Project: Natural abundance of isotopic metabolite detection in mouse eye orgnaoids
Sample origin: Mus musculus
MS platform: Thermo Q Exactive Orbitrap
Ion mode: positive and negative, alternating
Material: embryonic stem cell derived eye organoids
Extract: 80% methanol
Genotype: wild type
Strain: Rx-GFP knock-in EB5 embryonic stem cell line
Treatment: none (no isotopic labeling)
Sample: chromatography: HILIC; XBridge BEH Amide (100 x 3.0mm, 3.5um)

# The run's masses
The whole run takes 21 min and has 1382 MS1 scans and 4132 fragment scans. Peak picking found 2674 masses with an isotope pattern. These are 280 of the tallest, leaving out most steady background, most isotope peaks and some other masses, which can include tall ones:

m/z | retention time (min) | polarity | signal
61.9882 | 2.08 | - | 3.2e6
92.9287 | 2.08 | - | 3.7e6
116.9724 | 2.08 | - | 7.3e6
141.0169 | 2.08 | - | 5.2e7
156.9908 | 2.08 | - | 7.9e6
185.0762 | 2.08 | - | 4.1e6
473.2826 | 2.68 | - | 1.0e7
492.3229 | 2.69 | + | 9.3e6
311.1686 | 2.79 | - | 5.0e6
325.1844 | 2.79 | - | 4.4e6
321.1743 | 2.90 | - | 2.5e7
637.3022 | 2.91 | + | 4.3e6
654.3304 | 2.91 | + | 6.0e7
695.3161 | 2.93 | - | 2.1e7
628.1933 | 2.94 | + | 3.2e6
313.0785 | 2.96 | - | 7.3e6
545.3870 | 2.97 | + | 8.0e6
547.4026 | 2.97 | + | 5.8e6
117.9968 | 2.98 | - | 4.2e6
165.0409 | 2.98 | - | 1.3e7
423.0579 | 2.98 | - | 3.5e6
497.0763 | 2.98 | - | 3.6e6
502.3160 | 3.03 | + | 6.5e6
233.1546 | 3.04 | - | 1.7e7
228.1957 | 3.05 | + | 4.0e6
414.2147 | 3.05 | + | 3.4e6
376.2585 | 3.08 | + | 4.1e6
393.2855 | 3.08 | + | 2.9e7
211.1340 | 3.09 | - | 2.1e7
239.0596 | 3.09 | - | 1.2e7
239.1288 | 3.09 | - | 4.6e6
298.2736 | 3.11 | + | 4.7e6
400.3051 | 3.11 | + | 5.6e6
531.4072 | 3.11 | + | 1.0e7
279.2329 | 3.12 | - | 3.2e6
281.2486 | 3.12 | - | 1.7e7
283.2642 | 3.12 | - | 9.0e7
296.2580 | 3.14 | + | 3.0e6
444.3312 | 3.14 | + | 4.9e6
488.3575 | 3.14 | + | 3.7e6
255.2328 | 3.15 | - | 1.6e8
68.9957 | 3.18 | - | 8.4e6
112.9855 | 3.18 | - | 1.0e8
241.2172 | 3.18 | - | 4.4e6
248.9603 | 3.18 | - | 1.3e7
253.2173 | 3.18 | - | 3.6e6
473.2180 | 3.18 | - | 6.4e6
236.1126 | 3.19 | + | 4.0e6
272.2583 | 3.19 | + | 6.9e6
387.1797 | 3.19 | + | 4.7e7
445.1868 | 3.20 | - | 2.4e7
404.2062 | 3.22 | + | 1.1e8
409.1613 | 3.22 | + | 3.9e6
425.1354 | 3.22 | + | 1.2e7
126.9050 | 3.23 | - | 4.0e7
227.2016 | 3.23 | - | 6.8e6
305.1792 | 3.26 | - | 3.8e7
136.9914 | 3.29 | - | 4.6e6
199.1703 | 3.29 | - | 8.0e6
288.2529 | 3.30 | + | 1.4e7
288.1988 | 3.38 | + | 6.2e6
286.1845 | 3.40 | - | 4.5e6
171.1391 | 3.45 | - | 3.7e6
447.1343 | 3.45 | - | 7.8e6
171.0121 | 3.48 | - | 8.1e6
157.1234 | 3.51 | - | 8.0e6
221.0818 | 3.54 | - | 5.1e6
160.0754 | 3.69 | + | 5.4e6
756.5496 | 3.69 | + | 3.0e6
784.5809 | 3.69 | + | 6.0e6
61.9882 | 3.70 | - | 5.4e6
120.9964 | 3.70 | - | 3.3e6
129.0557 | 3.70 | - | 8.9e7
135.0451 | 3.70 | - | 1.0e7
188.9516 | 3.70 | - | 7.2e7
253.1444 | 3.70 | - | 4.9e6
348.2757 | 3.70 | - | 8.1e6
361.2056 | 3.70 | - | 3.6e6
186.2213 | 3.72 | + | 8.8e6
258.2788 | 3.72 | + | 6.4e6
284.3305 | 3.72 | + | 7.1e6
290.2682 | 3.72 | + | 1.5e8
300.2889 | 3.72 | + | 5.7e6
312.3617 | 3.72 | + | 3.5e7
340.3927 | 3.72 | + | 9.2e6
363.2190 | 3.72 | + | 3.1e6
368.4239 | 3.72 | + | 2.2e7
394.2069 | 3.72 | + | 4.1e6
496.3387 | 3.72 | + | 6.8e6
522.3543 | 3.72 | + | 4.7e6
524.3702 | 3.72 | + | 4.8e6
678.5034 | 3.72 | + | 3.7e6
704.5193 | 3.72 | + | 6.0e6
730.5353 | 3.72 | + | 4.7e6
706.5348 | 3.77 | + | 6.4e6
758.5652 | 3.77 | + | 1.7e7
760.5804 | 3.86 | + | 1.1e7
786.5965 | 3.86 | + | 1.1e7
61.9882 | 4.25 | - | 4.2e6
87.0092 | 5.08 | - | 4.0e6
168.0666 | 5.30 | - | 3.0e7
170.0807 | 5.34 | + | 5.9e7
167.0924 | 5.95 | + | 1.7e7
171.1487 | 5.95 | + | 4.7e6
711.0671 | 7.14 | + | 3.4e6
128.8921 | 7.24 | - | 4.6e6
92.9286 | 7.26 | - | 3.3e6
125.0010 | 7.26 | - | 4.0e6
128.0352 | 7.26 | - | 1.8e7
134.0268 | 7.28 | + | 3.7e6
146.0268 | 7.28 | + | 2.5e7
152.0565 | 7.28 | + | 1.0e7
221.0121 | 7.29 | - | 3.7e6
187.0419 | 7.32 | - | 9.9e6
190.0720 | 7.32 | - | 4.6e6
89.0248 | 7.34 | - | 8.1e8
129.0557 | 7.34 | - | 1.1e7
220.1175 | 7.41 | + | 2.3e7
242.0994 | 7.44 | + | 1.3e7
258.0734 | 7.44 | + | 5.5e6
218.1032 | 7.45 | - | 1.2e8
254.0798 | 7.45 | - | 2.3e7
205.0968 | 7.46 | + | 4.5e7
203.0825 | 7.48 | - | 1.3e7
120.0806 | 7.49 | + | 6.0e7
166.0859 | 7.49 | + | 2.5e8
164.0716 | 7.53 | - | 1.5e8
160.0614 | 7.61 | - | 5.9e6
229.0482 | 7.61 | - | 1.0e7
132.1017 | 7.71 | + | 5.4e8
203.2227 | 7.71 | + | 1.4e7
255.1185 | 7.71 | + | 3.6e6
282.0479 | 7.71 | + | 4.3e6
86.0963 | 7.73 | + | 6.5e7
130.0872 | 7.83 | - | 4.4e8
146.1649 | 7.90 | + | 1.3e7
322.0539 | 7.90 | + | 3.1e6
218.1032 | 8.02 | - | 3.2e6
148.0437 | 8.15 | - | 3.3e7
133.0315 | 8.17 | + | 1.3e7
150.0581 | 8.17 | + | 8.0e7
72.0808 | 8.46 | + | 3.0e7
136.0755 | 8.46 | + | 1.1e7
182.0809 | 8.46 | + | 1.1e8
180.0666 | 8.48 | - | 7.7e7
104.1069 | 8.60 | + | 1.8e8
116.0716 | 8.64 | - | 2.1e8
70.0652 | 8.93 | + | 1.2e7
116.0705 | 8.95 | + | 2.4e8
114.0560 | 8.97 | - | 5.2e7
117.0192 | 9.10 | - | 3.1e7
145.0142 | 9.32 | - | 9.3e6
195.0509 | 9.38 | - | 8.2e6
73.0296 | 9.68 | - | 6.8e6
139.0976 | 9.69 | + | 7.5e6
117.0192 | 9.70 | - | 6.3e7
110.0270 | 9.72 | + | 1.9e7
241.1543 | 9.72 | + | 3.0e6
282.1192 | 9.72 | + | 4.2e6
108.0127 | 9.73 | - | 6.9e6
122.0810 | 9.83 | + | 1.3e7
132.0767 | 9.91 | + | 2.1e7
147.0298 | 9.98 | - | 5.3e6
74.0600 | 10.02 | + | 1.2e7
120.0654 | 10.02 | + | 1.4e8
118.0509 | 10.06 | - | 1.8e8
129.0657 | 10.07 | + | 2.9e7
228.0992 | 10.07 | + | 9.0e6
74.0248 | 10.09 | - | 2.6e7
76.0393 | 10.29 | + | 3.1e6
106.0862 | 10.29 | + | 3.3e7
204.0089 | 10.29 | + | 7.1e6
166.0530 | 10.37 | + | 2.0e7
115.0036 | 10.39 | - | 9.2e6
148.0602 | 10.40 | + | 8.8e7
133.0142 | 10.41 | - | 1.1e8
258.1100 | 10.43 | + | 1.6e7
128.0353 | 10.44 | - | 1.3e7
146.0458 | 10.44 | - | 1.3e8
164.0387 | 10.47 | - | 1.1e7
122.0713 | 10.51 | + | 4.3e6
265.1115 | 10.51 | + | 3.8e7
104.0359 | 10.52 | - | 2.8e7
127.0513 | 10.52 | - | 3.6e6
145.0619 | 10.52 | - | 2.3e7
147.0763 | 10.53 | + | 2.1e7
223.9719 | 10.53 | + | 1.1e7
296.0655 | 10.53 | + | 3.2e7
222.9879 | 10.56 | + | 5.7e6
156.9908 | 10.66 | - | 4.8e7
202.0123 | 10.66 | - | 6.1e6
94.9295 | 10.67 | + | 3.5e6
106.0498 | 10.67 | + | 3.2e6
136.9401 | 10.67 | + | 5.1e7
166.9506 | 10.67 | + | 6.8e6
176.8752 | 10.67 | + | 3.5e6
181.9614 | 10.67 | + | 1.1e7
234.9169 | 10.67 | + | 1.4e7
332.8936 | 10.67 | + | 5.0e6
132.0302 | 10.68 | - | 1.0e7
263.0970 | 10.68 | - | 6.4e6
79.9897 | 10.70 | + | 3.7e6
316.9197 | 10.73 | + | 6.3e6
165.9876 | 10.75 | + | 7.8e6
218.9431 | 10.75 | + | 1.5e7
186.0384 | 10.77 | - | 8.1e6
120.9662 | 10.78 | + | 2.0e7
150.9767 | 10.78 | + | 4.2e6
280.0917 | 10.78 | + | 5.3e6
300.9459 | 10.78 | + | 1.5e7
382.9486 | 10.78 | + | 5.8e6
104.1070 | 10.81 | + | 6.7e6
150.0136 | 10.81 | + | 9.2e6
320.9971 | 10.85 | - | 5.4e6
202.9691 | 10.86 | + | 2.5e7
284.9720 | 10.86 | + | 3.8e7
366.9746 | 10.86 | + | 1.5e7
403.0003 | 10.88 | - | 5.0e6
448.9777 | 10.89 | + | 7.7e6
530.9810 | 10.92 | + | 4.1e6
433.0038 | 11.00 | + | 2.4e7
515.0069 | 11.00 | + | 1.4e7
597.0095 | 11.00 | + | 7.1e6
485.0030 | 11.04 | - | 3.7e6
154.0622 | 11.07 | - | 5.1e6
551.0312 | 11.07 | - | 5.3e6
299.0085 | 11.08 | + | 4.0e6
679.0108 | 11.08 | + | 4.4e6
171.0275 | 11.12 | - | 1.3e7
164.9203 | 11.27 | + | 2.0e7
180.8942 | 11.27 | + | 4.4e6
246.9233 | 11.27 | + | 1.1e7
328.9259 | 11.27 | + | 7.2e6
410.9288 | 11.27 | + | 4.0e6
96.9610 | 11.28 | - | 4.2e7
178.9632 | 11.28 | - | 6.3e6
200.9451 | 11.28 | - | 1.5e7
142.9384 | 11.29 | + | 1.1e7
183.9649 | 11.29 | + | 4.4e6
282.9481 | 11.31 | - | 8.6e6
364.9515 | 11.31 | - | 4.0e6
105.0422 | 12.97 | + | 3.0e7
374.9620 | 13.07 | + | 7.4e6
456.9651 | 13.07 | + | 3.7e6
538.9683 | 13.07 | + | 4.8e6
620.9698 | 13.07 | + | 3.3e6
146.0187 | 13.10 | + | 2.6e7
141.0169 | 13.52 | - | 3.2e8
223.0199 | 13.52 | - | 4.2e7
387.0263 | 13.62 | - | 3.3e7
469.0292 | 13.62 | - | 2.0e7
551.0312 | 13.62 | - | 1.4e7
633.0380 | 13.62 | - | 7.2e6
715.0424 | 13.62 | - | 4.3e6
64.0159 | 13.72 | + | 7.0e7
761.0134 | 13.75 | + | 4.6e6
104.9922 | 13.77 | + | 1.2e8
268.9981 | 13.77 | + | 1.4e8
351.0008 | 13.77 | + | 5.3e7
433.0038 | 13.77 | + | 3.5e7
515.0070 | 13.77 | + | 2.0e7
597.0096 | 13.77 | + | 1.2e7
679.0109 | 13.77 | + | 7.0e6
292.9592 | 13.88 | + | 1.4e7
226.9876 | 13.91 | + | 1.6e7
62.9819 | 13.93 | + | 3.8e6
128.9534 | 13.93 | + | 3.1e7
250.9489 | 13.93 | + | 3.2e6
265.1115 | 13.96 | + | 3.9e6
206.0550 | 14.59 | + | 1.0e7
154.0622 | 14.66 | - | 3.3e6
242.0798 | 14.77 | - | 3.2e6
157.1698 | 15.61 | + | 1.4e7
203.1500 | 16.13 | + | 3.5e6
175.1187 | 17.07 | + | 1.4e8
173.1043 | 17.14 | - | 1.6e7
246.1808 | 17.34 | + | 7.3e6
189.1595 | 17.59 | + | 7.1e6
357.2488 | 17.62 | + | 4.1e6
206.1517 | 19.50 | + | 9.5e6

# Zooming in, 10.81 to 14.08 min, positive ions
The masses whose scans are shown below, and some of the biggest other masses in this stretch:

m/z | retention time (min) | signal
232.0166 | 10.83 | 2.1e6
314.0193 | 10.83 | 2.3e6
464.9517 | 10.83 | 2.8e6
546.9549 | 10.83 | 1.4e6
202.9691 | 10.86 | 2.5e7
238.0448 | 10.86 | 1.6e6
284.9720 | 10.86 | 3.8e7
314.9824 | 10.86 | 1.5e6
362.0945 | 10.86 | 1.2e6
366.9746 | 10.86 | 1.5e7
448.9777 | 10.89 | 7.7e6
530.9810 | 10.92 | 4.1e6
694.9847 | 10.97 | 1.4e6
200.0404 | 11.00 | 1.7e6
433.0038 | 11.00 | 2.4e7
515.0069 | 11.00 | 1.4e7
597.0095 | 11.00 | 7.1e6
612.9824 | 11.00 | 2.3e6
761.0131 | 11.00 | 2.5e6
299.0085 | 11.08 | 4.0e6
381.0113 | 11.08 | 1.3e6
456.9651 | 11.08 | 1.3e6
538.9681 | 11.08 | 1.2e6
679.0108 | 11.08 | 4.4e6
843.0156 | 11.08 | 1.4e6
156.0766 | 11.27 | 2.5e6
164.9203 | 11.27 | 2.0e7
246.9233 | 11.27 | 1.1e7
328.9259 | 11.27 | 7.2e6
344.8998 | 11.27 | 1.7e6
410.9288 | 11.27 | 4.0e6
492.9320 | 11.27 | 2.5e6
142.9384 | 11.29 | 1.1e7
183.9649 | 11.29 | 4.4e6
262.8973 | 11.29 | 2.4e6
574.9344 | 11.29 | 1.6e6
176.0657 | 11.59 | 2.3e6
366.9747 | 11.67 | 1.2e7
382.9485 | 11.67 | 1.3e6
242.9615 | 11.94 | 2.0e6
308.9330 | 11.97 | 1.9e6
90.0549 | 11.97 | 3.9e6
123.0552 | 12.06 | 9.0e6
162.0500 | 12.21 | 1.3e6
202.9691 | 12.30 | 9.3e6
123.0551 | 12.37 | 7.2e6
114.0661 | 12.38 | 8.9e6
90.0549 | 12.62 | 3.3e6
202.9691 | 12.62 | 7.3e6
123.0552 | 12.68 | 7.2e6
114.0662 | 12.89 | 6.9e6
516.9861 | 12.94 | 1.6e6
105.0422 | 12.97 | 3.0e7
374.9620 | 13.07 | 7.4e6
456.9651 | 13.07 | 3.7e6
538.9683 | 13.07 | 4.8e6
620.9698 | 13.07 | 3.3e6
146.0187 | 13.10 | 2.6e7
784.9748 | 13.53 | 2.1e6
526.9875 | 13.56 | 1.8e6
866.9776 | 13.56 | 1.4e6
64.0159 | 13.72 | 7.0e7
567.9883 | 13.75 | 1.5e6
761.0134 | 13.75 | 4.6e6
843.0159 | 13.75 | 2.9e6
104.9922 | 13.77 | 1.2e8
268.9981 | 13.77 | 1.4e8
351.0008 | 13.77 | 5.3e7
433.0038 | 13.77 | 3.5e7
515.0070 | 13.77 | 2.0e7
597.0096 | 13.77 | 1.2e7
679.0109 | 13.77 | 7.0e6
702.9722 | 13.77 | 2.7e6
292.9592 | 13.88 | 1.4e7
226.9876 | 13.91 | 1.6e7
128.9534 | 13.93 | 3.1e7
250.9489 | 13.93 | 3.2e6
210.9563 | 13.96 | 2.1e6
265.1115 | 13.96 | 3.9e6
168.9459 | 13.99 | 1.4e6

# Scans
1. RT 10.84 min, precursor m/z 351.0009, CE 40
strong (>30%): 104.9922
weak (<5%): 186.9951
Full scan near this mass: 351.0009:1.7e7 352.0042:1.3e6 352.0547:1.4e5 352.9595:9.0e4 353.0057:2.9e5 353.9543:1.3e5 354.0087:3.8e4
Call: Probably not a sample metabolite as such: salt cluster ion, C8H12O8Na5+. (p = 0.93)

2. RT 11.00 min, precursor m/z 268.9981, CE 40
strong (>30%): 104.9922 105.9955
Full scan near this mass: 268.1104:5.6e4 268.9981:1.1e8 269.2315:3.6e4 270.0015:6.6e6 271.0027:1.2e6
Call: Probably not a sample metabolite as such: salt cluster ion, C6H9O6Na4+. (p = 0.97)

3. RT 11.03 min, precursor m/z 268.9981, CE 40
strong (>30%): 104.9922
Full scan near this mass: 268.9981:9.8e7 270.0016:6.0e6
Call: Probably not a sample metabolite as such: salt cluster ion, C6H9O6Na4+. A better scan would help confirm this. (p = 0.95)

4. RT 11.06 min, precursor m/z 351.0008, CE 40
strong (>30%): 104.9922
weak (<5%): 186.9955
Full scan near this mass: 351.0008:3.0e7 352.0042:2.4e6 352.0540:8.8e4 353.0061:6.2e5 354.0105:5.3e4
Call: Probably not a sample metabolite as such: salt cluster ion, C8H12O8Na5+. (p = 0.93)

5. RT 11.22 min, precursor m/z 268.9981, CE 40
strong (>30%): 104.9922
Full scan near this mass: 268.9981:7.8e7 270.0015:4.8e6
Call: Probably not a sample metabolite as such: salt cluster ion, C6H9O6Na4+. A better scan would help confirm this. (p = 0.95)

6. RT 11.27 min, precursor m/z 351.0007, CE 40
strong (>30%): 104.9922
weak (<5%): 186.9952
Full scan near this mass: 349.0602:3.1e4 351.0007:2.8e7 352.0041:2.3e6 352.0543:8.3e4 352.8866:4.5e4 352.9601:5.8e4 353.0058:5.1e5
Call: Probably not a sample metabolite as such: salt cluster ion, C8H12O8Na5+. (p = 0.93)

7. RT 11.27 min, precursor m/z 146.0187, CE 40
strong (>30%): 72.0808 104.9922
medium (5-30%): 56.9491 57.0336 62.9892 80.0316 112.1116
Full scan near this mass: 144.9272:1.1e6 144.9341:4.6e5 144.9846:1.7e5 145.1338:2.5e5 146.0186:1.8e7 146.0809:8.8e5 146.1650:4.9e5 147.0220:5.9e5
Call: Formula: undetermined. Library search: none.

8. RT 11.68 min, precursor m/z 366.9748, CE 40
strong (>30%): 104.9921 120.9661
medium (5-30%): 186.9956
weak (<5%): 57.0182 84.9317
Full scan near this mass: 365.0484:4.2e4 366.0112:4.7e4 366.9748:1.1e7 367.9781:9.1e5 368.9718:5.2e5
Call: Probably not a sample metabolite as such: salt cluster ion, C6H12O10PNa4+. (p = 0.93)

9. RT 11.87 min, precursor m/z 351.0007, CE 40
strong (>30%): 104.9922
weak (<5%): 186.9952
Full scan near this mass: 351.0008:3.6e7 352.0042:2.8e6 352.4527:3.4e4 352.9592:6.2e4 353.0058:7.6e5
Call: Probably not a sample metabolite as such: salt cluster ion, C8H12O8Na5+. (p = 0.93)

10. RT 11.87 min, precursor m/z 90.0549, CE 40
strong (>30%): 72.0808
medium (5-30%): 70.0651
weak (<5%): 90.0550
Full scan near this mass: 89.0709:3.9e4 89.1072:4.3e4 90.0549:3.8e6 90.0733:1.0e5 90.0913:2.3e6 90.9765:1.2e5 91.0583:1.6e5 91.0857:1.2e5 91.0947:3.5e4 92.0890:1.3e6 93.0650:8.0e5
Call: Ion formula C3H8NO2+; adduct and structure open. Much of the strong signal is not assigned to this ion.

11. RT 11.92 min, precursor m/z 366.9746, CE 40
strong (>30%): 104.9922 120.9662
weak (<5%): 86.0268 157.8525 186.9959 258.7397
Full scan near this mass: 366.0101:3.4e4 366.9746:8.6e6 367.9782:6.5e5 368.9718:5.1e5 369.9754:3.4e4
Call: Probably not a sample metabolite as such: salt cluster ion, C6H12O10PNa4+. (p = 0.93)

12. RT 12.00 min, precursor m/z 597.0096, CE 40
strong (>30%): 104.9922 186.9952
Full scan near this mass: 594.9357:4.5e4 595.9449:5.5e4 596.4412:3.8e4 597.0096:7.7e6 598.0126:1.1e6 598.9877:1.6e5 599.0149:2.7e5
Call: Probably not a sample metabolite as such: salt cluster ion, C14H21O14Na8+. (p = 0.92)

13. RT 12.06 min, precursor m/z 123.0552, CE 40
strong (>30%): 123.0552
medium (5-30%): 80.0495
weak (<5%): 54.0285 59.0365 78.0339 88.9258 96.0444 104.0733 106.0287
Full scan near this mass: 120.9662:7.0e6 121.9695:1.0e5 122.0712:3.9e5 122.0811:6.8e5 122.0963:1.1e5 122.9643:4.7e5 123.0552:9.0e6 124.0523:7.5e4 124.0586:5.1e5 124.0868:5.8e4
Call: Tentatively Nicotinamide, NC(=O)c1cccnc1 (C6H6N2O, [M+H]+). (p = 0.60). Class: Pyridines and derivatives.
Peak assignments:
123.0552 C6H7N2O+ precursor
106.0287 C6H4NO+
96.0444 C5H6NO+
80.0495 C5H6N+
78.0339 C5H4N+
Chance of each structure for C6H6N2O [M+H]+:
Nicotinamide, NC(=O)c1cccnc1, p=60%
something else, p=40%

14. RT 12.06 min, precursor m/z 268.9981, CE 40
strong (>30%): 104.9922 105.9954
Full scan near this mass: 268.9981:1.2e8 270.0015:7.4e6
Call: Probably not a sample metabolite as such: salt cluster ion, C6H9O6Na4+. A better scan would help confirm this. (p = 0.95)

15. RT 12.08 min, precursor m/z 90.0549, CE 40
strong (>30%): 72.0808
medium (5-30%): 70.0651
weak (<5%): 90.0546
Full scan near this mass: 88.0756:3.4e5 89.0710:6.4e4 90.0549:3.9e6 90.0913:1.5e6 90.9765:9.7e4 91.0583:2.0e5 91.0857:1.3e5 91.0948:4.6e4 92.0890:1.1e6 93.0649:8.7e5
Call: Best ion formula, uncertain: C3H8NO2+. Much of the strong signal is not assigned to this ion.

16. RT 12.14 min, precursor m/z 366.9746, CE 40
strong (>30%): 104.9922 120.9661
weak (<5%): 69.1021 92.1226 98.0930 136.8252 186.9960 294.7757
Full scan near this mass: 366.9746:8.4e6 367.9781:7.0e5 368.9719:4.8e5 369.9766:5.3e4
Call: Probably not a sample metabolite as such: salt cluster ion, C6H12O10PNa4+. (p = 0.93)

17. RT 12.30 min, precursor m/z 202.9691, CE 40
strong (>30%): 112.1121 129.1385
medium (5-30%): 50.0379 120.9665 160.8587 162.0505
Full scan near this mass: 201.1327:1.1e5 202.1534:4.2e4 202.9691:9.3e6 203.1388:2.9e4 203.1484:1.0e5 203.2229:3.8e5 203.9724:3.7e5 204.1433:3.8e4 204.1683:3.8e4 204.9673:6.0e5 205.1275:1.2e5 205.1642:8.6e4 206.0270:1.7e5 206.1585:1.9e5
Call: Formula: undetermined. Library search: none.

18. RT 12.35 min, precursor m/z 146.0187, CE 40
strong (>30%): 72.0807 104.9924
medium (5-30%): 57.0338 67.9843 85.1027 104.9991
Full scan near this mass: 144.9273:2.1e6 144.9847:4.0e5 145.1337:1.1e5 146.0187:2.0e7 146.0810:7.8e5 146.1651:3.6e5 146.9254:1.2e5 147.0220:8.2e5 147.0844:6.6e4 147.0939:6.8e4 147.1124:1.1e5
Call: Formula: undetermined. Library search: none.

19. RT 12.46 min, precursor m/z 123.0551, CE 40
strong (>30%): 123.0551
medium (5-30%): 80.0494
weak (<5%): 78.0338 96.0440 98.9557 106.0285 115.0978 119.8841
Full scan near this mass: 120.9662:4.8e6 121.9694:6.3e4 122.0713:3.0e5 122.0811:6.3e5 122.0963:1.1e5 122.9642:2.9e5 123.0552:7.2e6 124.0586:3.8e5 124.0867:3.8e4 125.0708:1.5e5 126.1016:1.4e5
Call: Tentatively Nicotinamide, NC(=O)c1cccnc1 (C6H6N2O, [M+H]+). (p = 0.60). Class: Pyridines and derivatives.
Peak assignments:
123.0551 C6H7N2O+ precursor
106.0285 C6H4NO+
96.0440 C5H6NO+
80.0494 C5H6N+
78.0338 C5H4N+
Chance of each structure for C6H6N2O [M+H]+:
Nicotinamide, NC(=O)c1cccnc1, p=60%
something else, p=40%

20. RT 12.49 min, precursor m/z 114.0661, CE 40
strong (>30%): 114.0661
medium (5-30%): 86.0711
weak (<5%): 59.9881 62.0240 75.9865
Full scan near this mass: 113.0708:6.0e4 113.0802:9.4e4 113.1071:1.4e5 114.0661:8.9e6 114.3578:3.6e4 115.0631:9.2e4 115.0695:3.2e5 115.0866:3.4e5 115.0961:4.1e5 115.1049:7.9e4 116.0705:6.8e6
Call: Likely formula C4H7N3O ([M+H]+, ion C4H8N3O+). (p = 0.87).
Peak assignments:
114.0661 C4H8N3O+ precursor
86.0711 C3H8N3+
Chance of each structure for C4H7N3O [M+H]+:
Creatinine, CN1CC(=O)NC1=N, p=11%
something else, p=89%

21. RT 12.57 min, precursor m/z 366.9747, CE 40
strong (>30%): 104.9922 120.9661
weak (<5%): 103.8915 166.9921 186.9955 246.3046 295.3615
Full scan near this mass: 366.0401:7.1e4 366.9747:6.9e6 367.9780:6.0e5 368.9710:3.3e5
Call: Probably not a sample metabolite as such: salt cluster ion, C6H12O10PNa4+. (p = 0.93)

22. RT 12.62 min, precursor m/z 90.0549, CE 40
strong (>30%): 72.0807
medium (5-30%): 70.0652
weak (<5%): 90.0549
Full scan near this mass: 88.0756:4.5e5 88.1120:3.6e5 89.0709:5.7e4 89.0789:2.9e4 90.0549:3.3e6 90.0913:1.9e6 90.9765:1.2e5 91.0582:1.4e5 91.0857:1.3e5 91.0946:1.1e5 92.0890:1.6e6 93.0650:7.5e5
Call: Ion formula C3H8NO2+; adduct and structure open. Much of the strong signal is not assigned to this ion.

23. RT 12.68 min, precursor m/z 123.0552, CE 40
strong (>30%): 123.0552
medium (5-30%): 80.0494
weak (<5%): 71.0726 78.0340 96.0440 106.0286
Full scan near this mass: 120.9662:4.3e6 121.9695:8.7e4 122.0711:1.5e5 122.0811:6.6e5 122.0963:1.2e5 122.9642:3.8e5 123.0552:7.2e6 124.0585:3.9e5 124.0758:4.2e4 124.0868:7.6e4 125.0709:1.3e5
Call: Tentatively Nicotinamide, NC(=O)c1cccnc1 (C6H6N2O, [M+H]+). (p = 0.61). Class: Pyridines and derivatives.
Peak assignments:
123.0552 C6H7N2O+ precursor
106.0286 C6H4NO+
96.0440 C5H6NO+
80.0494 C5H6N+
78.0340 C5H4N+
Chance of each structure for C6H6N2O [M+H]+:
Nicotinamide, NC(=O)c1cccnc1, p=61%
something else, p=39%

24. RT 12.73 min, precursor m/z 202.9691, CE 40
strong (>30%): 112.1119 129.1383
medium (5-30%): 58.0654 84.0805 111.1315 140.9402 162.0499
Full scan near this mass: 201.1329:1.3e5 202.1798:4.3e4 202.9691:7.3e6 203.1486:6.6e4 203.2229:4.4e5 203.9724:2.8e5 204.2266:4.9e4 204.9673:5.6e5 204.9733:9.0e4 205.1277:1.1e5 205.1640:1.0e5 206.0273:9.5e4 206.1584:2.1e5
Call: Formula: undetermined. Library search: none.

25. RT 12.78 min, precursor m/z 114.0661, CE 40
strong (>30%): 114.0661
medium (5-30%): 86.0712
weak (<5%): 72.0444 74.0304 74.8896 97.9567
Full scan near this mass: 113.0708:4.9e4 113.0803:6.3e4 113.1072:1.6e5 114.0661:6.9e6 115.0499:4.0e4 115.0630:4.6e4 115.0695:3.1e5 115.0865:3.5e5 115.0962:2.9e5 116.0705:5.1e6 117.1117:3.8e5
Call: Likely formula C4H7N3O ([M+H]+, ion C4H8N3O+). (p = 0.88).
Peak assignments:
114.0661 C4H8N3O+ precursor
86.0712 C3H8N3+
72.0444 C3H6NO+
Chance of each structure for C4H7N3O [M+H]+:
Creatinine, Cn1cc(O)nc1N, p=29%
something else, p=71%

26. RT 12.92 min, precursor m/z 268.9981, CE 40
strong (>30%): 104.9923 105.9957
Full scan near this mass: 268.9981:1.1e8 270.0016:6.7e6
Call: Probably not a sample metabolite as such: salt cluster ion, C6H9O6Na4+. A better scan would help confirm this. (p = 0.95)

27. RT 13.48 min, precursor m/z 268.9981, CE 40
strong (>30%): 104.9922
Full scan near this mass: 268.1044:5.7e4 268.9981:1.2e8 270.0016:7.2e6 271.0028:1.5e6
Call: Probably not a sample metabolite as such: salt cluster ion, C6H9O6Na4+. A better scan would help confirm this. (p = 0.95)

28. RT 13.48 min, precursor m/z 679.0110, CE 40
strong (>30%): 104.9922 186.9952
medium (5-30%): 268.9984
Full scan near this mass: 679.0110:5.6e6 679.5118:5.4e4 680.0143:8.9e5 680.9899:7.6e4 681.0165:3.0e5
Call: Probably not a sample metabolite as such: salt cluster ion, C16H24O16Na9+. (p = 0.62)

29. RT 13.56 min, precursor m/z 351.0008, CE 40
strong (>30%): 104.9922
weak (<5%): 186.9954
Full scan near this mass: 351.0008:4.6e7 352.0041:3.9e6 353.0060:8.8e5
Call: Probably not a sample metabolite as such: salt cluster ion, C8H12O8Na5+. (p = 0.93)

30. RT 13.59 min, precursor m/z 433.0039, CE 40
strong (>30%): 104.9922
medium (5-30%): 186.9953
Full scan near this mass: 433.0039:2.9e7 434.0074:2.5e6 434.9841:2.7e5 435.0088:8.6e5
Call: Probably not a sample metabolite as such: salt cluster ion, C10H15O10Na6+. (p = 0.87)

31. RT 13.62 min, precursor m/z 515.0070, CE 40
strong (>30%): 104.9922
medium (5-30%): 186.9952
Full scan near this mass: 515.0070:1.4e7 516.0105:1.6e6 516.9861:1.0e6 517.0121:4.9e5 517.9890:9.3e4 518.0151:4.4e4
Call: Probably not a sample metabolite as such: salt cluster ion, C12H18O12Na7+. (p = 0.88)

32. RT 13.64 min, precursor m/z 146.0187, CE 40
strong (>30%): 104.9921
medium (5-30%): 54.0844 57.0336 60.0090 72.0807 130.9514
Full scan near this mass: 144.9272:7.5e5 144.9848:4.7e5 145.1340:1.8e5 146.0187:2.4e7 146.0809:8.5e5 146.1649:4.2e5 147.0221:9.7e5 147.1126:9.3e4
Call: Formula: undetermined. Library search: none.

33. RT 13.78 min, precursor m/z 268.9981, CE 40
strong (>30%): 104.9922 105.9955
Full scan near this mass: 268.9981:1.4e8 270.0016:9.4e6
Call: Probably not a sample metabolite as such: salt cluster ion, C6H9O6Na4+. A better scan would help confirm this. (p = 0.95)

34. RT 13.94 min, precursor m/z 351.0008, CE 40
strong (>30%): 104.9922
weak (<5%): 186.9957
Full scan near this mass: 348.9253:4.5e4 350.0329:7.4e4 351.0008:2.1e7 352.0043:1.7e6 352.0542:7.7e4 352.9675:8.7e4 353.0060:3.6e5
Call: Probably not a sample metabolite as such: salt cluster ion, C8H12O8Na5+. (p = 0.93)

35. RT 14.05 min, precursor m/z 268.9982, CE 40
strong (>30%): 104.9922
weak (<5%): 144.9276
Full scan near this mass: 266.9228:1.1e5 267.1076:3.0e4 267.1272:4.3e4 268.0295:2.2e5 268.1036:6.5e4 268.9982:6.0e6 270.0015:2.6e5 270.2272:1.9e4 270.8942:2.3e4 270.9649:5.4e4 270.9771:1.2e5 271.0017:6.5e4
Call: Probably not a sample metabolite as such: salt cluster ion, C6H9O6Na4+. A better scan would help confirm this. (p = 0.95)

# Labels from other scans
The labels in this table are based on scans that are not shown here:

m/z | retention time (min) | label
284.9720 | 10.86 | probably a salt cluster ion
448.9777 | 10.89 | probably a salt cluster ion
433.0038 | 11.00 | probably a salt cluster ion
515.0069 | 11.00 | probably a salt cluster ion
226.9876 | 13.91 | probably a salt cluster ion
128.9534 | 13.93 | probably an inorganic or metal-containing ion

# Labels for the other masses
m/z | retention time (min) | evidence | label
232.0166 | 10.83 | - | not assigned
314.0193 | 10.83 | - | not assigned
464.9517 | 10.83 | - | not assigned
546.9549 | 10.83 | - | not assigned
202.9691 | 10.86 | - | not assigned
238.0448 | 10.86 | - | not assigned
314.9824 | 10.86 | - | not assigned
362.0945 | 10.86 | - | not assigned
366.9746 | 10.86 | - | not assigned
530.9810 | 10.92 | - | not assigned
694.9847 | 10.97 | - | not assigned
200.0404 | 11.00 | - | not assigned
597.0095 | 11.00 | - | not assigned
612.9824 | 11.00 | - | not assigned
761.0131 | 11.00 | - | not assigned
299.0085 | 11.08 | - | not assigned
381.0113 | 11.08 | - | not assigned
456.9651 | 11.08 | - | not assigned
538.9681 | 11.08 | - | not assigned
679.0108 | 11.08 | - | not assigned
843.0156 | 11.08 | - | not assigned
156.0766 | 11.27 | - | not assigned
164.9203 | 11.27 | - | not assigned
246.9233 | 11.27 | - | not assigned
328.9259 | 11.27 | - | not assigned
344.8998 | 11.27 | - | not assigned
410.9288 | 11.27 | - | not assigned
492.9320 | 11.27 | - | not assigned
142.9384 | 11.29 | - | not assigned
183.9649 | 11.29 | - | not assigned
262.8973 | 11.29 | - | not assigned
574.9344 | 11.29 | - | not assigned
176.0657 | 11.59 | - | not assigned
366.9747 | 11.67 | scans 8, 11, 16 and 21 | probably a salt cluster ion
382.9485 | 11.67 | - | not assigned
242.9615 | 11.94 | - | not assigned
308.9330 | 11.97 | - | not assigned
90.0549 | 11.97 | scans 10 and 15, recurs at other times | probably C3H8NO2+ (the spectrum may be mixed) (perhaps background, or a peak's tail)
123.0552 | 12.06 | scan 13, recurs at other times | tentatively Nicotinamide, C6H6N2O [M+H]+ (perhaps background, or a peak's tail)
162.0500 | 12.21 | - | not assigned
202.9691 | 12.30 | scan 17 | not assigned
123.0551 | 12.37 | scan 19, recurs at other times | tentatively Nicotinamide, C6H6N2O [M+H]+ (perhaps background, or a peak's tail)
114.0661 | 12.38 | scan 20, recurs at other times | probably C4H7N3O [M+H]+ (perhaps background, or a peak's tail)
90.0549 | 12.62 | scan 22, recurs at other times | probably C3H8NO2+ (the spectrum may be mixed) (perhaps background, or a peak's tail)
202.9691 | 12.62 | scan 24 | not assigned
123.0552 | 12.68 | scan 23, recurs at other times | tentatively Nicotinamide, C6H6N2O [M+H]+ (perhaps background, or a peak's tail)
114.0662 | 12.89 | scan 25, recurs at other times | probably C4H7N3O [M+H]+ (perhaps background, or a peak's tail)
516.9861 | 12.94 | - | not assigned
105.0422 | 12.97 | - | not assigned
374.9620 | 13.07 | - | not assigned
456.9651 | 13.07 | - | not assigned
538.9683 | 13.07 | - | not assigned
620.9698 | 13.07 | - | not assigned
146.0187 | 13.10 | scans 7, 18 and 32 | not assigned
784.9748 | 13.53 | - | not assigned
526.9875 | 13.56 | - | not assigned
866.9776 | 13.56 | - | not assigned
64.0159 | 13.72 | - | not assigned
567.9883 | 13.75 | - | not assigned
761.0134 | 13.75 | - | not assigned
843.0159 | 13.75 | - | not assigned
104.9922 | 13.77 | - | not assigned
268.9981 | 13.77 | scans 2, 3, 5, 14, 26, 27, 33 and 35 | probably a salt cluster ion
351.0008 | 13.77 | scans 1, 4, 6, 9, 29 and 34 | probably a salt cluster ion
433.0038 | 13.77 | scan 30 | probably a salt cluster ion
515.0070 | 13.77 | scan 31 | probably a salt cluster ion
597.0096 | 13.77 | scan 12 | probably a salt cluster ion
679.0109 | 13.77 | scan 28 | probably a salt cluster ion
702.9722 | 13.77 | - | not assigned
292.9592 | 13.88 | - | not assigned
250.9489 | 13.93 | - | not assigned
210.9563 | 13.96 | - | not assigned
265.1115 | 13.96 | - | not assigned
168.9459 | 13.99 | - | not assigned